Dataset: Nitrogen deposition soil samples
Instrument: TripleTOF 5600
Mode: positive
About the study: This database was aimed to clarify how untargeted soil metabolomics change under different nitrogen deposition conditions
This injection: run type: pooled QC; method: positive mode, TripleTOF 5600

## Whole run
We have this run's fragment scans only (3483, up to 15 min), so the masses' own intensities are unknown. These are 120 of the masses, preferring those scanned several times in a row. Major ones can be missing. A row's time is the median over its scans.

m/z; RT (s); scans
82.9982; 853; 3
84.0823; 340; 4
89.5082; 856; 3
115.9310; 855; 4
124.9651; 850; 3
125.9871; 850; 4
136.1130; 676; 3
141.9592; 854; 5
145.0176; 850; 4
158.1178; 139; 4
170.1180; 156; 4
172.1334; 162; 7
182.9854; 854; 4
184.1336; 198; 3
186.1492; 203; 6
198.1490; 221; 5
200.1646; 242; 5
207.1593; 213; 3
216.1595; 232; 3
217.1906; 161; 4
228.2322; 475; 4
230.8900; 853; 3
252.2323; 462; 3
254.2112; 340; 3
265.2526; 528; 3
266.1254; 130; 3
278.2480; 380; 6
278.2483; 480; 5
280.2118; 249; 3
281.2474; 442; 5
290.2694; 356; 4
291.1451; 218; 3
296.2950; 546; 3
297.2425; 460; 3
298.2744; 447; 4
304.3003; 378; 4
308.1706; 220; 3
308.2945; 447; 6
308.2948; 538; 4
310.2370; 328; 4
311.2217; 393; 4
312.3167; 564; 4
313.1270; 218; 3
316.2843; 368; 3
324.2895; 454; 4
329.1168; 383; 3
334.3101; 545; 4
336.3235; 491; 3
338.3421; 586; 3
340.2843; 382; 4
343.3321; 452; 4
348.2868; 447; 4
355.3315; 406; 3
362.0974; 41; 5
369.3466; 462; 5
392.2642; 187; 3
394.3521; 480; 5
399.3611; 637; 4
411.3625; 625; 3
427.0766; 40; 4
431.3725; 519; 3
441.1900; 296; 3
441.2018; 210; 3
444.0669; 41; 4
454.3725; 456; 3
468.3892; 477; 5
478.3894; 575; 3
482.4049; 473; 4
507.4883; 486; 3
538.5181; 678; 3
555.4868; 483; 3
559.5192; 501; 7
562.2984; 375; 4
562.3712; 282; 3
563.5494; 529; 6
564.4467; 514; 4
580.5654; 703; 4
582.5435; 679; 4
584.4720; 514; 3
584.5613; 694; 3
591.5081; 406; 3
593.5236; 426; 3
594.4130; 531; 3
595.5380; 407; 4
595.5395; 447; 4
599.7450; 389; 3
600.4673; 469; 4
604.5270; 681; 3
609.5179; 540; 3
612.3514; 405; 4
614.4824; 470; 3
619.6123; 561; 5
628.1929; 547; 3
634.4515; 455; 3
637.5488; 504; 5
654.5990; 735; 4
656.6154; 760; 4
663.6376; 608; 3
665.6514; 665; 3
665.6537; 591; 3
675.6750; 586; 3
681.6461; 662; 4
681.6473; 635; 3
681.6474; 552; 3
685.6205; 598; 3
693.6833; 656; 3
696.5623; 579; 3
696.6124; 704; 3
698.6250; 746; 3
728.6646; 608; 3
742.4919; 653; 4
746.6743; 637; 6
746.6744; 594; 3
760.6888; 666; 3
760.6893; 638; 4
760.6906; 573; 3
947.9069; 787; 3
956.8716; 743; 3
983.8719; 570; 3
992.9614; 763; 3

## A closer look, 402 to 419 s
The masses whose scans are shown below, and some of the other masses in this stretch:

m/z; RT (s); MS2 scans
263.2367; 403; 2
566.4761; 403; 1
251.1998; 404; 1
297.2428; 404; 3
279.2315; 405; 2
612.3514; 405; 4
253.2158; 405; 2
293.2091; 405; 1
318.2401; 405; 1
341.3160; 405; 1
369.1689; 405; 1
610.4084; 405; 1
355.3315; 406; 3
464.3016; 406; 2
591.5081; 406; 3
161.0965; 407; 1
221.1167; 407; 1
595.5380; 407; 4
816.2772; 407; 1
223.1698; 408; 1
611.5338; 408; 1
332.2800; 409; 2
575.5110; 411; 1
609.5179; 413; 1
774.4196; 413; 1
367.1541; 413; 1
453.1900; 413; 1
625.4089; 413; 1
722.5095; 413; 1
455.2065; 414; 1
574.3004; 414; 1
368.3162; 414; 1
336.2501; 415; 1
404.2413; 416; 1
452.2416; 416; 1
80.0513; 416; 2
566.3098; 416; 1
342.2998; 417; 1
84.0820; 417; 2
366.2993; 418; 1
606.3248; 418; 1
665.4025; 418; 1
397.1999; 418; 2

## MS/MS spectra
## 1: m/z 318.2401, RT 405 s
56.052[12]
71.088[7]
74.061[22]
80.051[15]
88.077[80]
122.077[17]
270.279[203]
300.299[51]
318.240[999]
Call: Ion formula C18H33NNaO2+; adduct and structure open. Another ion of the same compound would help confirm this.

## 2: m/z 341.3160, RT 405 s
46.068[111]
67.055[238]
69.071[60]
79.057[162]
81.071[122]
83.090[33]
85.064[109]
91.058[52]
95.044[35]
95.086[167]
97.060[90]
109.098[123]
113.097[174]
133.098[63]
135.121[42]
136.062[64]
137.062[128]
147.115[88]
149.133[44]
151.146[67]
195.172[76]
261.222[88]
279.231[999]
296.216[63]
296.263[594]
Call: Fragments with one fitting formula: 81.071 C6H9+, 69.071 C5H9+, 67.055 C5H7+. Ranked ion formulas (unconfirmed): C20H41N2O2+ 0.17. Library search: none.

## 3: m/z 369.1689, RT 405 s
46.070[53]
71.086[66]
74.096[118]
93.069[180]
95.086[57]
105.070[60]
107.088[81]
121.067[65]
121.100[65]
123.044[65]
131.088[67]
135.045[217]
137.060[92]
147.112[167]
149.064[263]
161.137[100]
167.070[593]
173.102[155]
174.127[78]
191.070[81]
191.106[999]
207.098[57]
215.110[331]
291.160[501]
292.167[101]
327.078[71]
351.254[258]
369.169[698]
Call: Best ion formula, uncertain: C22H25O5+. (p = 0.56).
Chance of each structure for C22H24O5 [M+H]+:
  0.38 4,4-Bis(p-hydroxyphenyl)-3-hexanone diacetate, CCC(=O)C(CC)(c1ccc(OC(C)=O)cc1)c1ccc(OC(C)=O)cc1
  0.03 COc1c(O)ccc(C2COc3cc4c(cc3C2)C=CC(C)(C)O4)c1OC
  0.59 not listed
Peak assignments:
  m/z 369.169 C22H25O5+ (precursor)
  m/z 191.106 C12H15O2+
  m/z 191.070 C11H11O3+
  m/z 167.070 C9H11O3+
  m/z 137.060 C8H9O2+
  m/z 135.045 C8H7O2+
  m/z 123.044 C7H7O2+
  m/z 121.100 C9H13+
  m/z 105.070 C8H9+
  m/z 95.086 C7H11+
  m/z 93.069 C7H9+
  m/z 71.086 C5H11+

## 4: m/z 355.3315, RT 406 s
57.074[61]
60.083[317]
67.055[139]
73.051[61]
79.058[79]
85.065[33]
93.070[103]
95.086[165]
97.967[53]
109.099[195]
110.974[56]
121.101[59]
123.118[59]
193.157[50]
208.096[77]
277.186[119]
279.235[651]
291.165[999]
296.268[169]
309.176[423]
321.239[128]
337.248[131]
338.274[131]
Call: Best ion formula, uncertain: C21H43N2O2+. A better scan would help confirm this. Some main peaks are unassigned, so the spectrum may be mixed.

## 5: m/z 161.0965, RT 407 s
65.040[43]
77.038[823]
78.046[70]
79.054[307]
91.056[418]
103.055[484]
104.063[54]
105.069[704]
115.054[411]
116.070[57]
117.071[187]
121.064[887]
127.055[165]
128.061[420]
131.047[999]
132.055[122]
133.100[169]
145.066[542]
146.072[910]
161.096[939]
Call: Ion formula C11H13O+; adduct and structure open. (p = 1.00).
Peak assignments:
  m/z 161.096 C11H13O+ (precursor)
  m/z 145.066 C10H9O+ (CH4 lost)
  m/z 133.100 C10H13+ (CO lost)
  m/z 127.055 C10H7+
  m/z 121.064 C8H9O+ (C3H4 lost)
  m/z 117.071 C9H9+ (C2H4O lost)
  m/z 115.054 C9H7+ (C2H6O lost)
  m/z 105.069 C8H9+ (C3H4O lost)
  m/z 103.055 C8H7+ (C3H6O lost)
  m/z 91.056 C7H7+ (C4H6O lost)
  m/z 79.054 C6H7+ (C5H6O lost)
  m/z 77.038 C6H5+ (C5H8O lost)
  m/z 65.040 C5H5+ (C6H8O lost)

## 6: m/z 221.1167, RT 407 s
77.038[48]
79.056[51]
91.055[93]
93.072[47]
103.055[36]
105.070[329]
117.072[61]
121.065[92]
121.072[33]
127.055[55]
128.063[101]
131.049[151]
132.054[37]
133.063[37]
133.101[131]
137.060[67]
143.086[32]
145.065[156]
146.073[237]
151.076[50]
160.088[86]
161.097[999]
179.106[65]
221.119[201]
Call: Ion formula C13H17O3+; adduct and structure open. A better scan would help confirm this. (p = 0.98).
Peak assignments:
  m/z 221.119 C13H17O3+ (precursor)
  m/z 179.106 C11H15O2+ (C2H2O lost)
  m/z 161.097 C11H13O+ (C2H4O2 lost)
  m/z 151.076 C9H11O2+ (C4H6O lost)
  m/z 145.065 C10H9O+ (C3H8O2 lost)
  m/z 137.060 C8H9O2+ (C5H8O lost)
  m/z 133.101 C10H13+ (C3H4O3 lost)
  m/z 131.049 C9H7O+ (C4H10O2 lost)
  m/z 127.055 C10H7+
  m/z 121.065 C8H9O+
  m/z 117.072 C9H9+
  m/z 105.070 C8H9+
  m/z 91.055 C7H7+
  m/z 77.038 C6H5+

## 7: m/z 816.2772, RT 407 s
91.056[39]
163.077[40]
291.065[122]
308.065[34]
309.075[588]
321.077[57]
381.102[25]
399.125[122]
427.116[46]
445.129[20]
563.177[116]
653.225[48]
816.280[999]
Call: Best ion formula, uncertain: C50H42NO10+. (p = 0.65).
Chance of each structure for C50H38O10 [M+NH4]+:
  0.51 O=C(Cc1ccccc1)Oc1c(OC(=O)Cc2ccccc2)c(-c2ccc(O)cc2)c(OC(=O)Cc2ccccc2)c(OC(=O)Cc2ccccc2)c1-c1ccc(O)cc1
  0.49 not listed
Peak assignments:
  m/z 816.280 C50H42NO10+ (precursor)
  m/z 563.177 C34H27O8+
  m/z 321.077 C19H13O5+
  m/z 309.075 C18H13O5+
  m/z 308.065 C10H14NO10+
  m/z 291.065 C18H11O4+
  m/z 163.077 C10H11O2+
  m/z 91.056 C7H7+

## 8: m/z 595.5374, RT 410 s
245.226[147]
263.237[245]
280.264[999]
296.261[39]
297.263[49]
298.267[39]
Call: Best ion formula, uncertain: C36H71N2O4+. (p = 0.65).
Peak assignments:
  m/z 280.264 C18H34NO+
  m/z 263.237 C18H31O+

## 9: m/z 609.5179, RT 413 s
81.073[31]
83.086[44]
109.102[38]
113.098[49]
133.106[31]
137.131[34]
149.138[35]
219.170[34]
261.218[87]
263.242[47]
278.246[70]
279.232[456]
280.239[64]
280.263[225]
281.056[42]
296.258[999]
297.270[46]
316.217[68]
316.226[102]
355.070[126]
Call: Ranked ion formulas (unconfirmed): C36H69N2O5+ 0.17. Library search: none.

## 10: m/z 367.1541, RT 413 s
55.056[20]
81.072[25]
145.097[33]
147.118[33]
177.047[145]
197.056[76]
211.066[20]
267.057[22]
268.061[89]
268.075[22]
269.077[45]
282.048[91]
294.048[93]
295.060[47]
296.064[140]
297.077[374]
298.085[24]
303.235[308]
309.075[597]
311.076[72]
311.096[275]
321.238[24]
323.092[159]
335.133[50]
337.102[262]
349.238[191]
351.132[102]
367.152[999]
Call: Ion formula C22H23O5+; adduct and structure open. A better scan would help confirm this.

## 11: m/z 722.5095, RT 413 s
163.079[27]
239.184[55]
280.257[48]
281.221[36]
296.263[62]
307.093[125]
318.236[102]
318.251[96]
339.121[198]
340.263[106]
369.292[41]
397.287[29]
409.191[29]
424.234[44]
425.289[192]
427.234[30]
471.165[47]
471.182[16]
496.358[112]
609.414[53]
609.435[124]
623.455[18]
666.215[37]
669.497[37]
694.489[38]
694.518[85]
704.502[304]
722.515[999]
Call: Mass differences fit H2O to 704.502, CO to 694.518. No formula scored well. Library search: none.

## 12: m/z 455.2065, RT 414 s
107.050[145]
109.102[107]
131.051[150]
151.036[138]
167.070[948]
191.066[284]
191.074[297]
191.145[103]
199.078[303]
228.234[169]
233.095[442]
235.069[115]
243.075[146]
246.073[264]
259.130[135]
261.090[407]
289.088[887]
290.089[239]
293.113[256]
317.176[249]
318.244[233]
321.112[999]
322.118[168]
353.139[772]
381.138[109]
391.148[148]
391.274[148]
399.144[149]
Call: Best ion formula, uncertain: C26H31O7+. (p = 0.82).
Peak assignments:
  m/z 399.144 C22H23O7+ (C4H8 lost)
  m/z 381.138 C22H21O6+ (C4H10O lost)
  m/z 353.139 C21H21O5+
  m/z 321.112 C20H17O4+
  m/z 317.176 C19H25O4+
  m/z 261.090 C18H13O2+
  m/z 233.095 C17H13O+
  m/z 199.078 C13H11O2+
  m/z 191.145 C13H19O+
  m/z 167.070 C9H11O3+
  m/z 131.051 C9H7O+
  m/z 109.102 C8H13+
  m/z 107.050 C7H7O+

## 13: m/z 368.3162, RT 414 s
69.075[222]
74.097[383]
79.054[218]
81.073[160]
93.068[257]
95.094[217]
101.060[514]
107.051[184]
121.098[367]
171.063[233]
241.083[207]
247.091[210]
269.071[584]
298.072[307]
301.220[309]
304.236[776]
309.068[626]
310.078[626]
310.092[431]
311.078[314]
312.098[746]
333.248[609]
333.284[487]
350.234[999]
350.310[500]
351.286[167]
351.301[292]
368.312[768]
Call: Fragments with one fitting formula: 74.097 C4H12N+. No formula scored well. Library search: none.

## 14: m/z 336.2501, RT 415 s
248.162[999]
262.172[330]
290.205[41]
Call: Best ion formula, uncertain: C18H35NNaO3+. Another ion of the same compound would help confirm this. (p = 0.75).
Peak assignments:
  m/z 248.162 C13H23NNaO2+ (C5H12O lost)

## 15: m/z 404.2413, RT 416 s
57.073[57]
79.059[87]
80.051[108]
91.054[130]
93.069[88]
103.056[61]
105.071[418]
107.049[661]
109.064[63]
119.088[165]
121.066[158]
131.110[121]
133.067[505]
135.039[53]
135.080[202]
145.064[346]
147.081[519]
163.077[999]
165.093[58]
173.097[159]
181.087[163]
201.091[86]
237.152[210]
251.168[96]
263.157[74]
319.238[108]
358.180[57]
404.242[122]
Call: Ion C23H34NO5+, likely [M+H]+ of C23H33NO5; structure open. (p = 0.86).
Peak assignments:
  m/z 404.242 C23H34NO5+ (precursor)
  m/z 201.091 C13H13O2+
  m/z 181.087 C10H13O3+
  m/z 173.097 C12H13O+
  m/z 165.093 C10H13O2+
  m/z 163.077 C10H11O2+
  m/z 147.081 C10H11O+
  m/z 145.064 C10H9O+
  m/z 135.080 C9H11O+
  m/z 133.067 C9H9O+
  m/z 121.066 C8H9O+
  m/z 109.064 C7H9O+
  m/z 107.049 C7H7O+
  m/z 105.071 C8H9+
  m/z 103.056 C8H7+
  m/z 93.069 C7H9+
  m/z 91.054 C7H7+
  m/z 80.051 C5H6N+

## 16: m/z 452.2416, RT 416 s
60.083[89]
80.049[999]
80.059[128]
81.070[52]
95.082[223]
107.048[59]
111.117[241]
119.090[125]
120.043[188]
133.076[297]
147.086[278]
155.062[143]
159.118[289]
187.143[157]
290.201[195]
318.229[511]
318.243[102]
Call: Fragments with one fitting formula: 111.117 C8H15+, 60.083 C3H10N+. No formula scored well. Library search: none.

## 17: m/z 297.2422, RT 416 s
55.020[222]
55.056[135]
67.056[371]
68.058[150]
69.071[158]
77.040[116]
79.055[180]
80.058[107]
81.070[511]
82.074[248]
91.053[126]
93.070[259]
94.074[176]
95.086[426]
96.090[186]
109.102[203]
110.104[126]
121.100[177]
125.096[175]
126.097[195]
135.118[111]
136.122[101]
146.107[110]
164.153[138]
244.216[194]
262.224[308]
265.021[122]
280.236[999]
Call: Ion formula C18H33O3+; adduct and structure open.

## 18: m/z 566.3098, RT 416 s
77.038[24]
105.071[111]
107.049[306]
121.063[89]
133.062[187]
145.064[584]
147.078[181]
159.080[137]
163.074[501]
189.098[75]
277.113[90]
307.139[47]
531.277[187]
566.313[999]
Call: Mass differences fit H2O + NH3 to 531.277. Ranked ion formulas (unconfirmed): C31H45NNaO7+ 0.08. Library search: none.

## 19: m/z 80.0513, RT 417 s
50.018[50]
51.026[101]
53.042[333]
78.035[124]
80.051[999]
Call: Ion formula C5H6N+; adduct and structure open.

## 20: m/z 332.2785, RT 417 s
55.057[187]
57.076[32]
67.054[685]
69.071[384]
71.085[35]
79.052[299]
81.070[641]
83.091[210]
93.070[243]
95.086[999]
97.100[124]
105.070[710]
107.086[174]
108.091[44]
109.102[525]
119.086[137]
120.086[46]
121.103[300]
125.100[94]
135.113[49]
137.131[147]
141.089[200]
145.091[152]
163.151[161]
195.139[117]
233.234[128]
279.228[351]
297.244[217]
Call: Ion C18H38NO4+, likely [M+NH4]+ of C18H34O4; structure open. (p = 0.92).
Peak assignments:
  m/z 297.244 C18H33O3+ (H2O + NH3 lost)
  m/z 119.086 C9H11+
  m/z 109.102 C8H13+
  m/z 107.086 C8H11+
  m/z 105.070 C8H9+
  m/z 97.100 C7H13+
  m/z 95.086 C7H11+
  m/z 93.070 C7H9+
  m/z 81.070 C6H9+
  m/z 69.071 C5H9+
  m/z 67.054 C5H7+

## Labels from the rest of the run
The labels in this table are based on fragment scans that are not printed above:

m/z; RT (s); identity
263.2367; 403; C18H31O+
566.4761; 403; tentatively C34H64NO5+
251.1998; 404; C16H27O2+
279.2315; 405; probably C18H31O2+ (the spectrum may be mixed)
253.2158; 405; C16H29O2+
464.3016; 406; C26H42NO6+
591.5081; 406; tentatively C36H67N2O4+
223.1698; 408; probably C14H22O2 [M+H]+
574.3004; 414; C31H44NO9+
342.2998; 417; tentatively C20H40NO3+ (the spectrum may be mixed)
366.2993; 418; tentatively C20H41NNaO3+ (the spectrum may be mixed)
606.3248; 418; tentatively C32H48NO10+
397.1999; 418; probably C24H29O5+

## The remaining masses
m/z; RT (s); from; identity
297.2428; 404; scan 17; probably C18H33O3+
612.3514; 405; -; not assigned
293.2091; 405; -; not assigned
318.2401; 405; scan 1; probably C18H33NNaO2+
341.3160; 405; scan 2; not assigned
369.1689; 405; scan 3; tentatively C22H25O5+
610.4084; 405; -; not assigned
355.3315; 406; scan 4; tentatively C21H43N2O2+ (the spectrum may be mixed)
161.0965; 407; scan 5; C11H13O+
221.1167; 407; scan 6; probably C13H17O3+
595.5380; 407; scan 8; tentatively C36H71N2O4+
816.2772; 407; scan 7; tentatively C50H42NO10+
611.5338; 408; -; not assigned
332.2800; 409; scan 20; probably C18H34O4 [M+NH4]+
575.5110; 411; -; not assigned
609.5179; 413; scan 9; not assigned
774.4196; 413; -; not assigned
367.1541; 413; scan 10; probably C22H23O5+
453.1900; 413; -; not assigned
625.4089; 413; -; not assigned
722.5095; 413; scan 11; not assigned
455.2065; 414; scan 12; tentatively C26H31O7+
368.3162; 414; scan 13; not assigned
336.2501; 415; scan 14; tentatively C18H35NNaO3+
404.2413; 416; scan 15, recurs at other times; probably C23H33NO5 [M+H]+ (perhaps background, or a peak's tail)
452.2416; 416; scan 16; not assigned
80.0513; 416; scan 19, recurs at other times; probably C5H6N+ (perhaps background, or a peak's tail)
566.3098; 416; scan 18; not assigned
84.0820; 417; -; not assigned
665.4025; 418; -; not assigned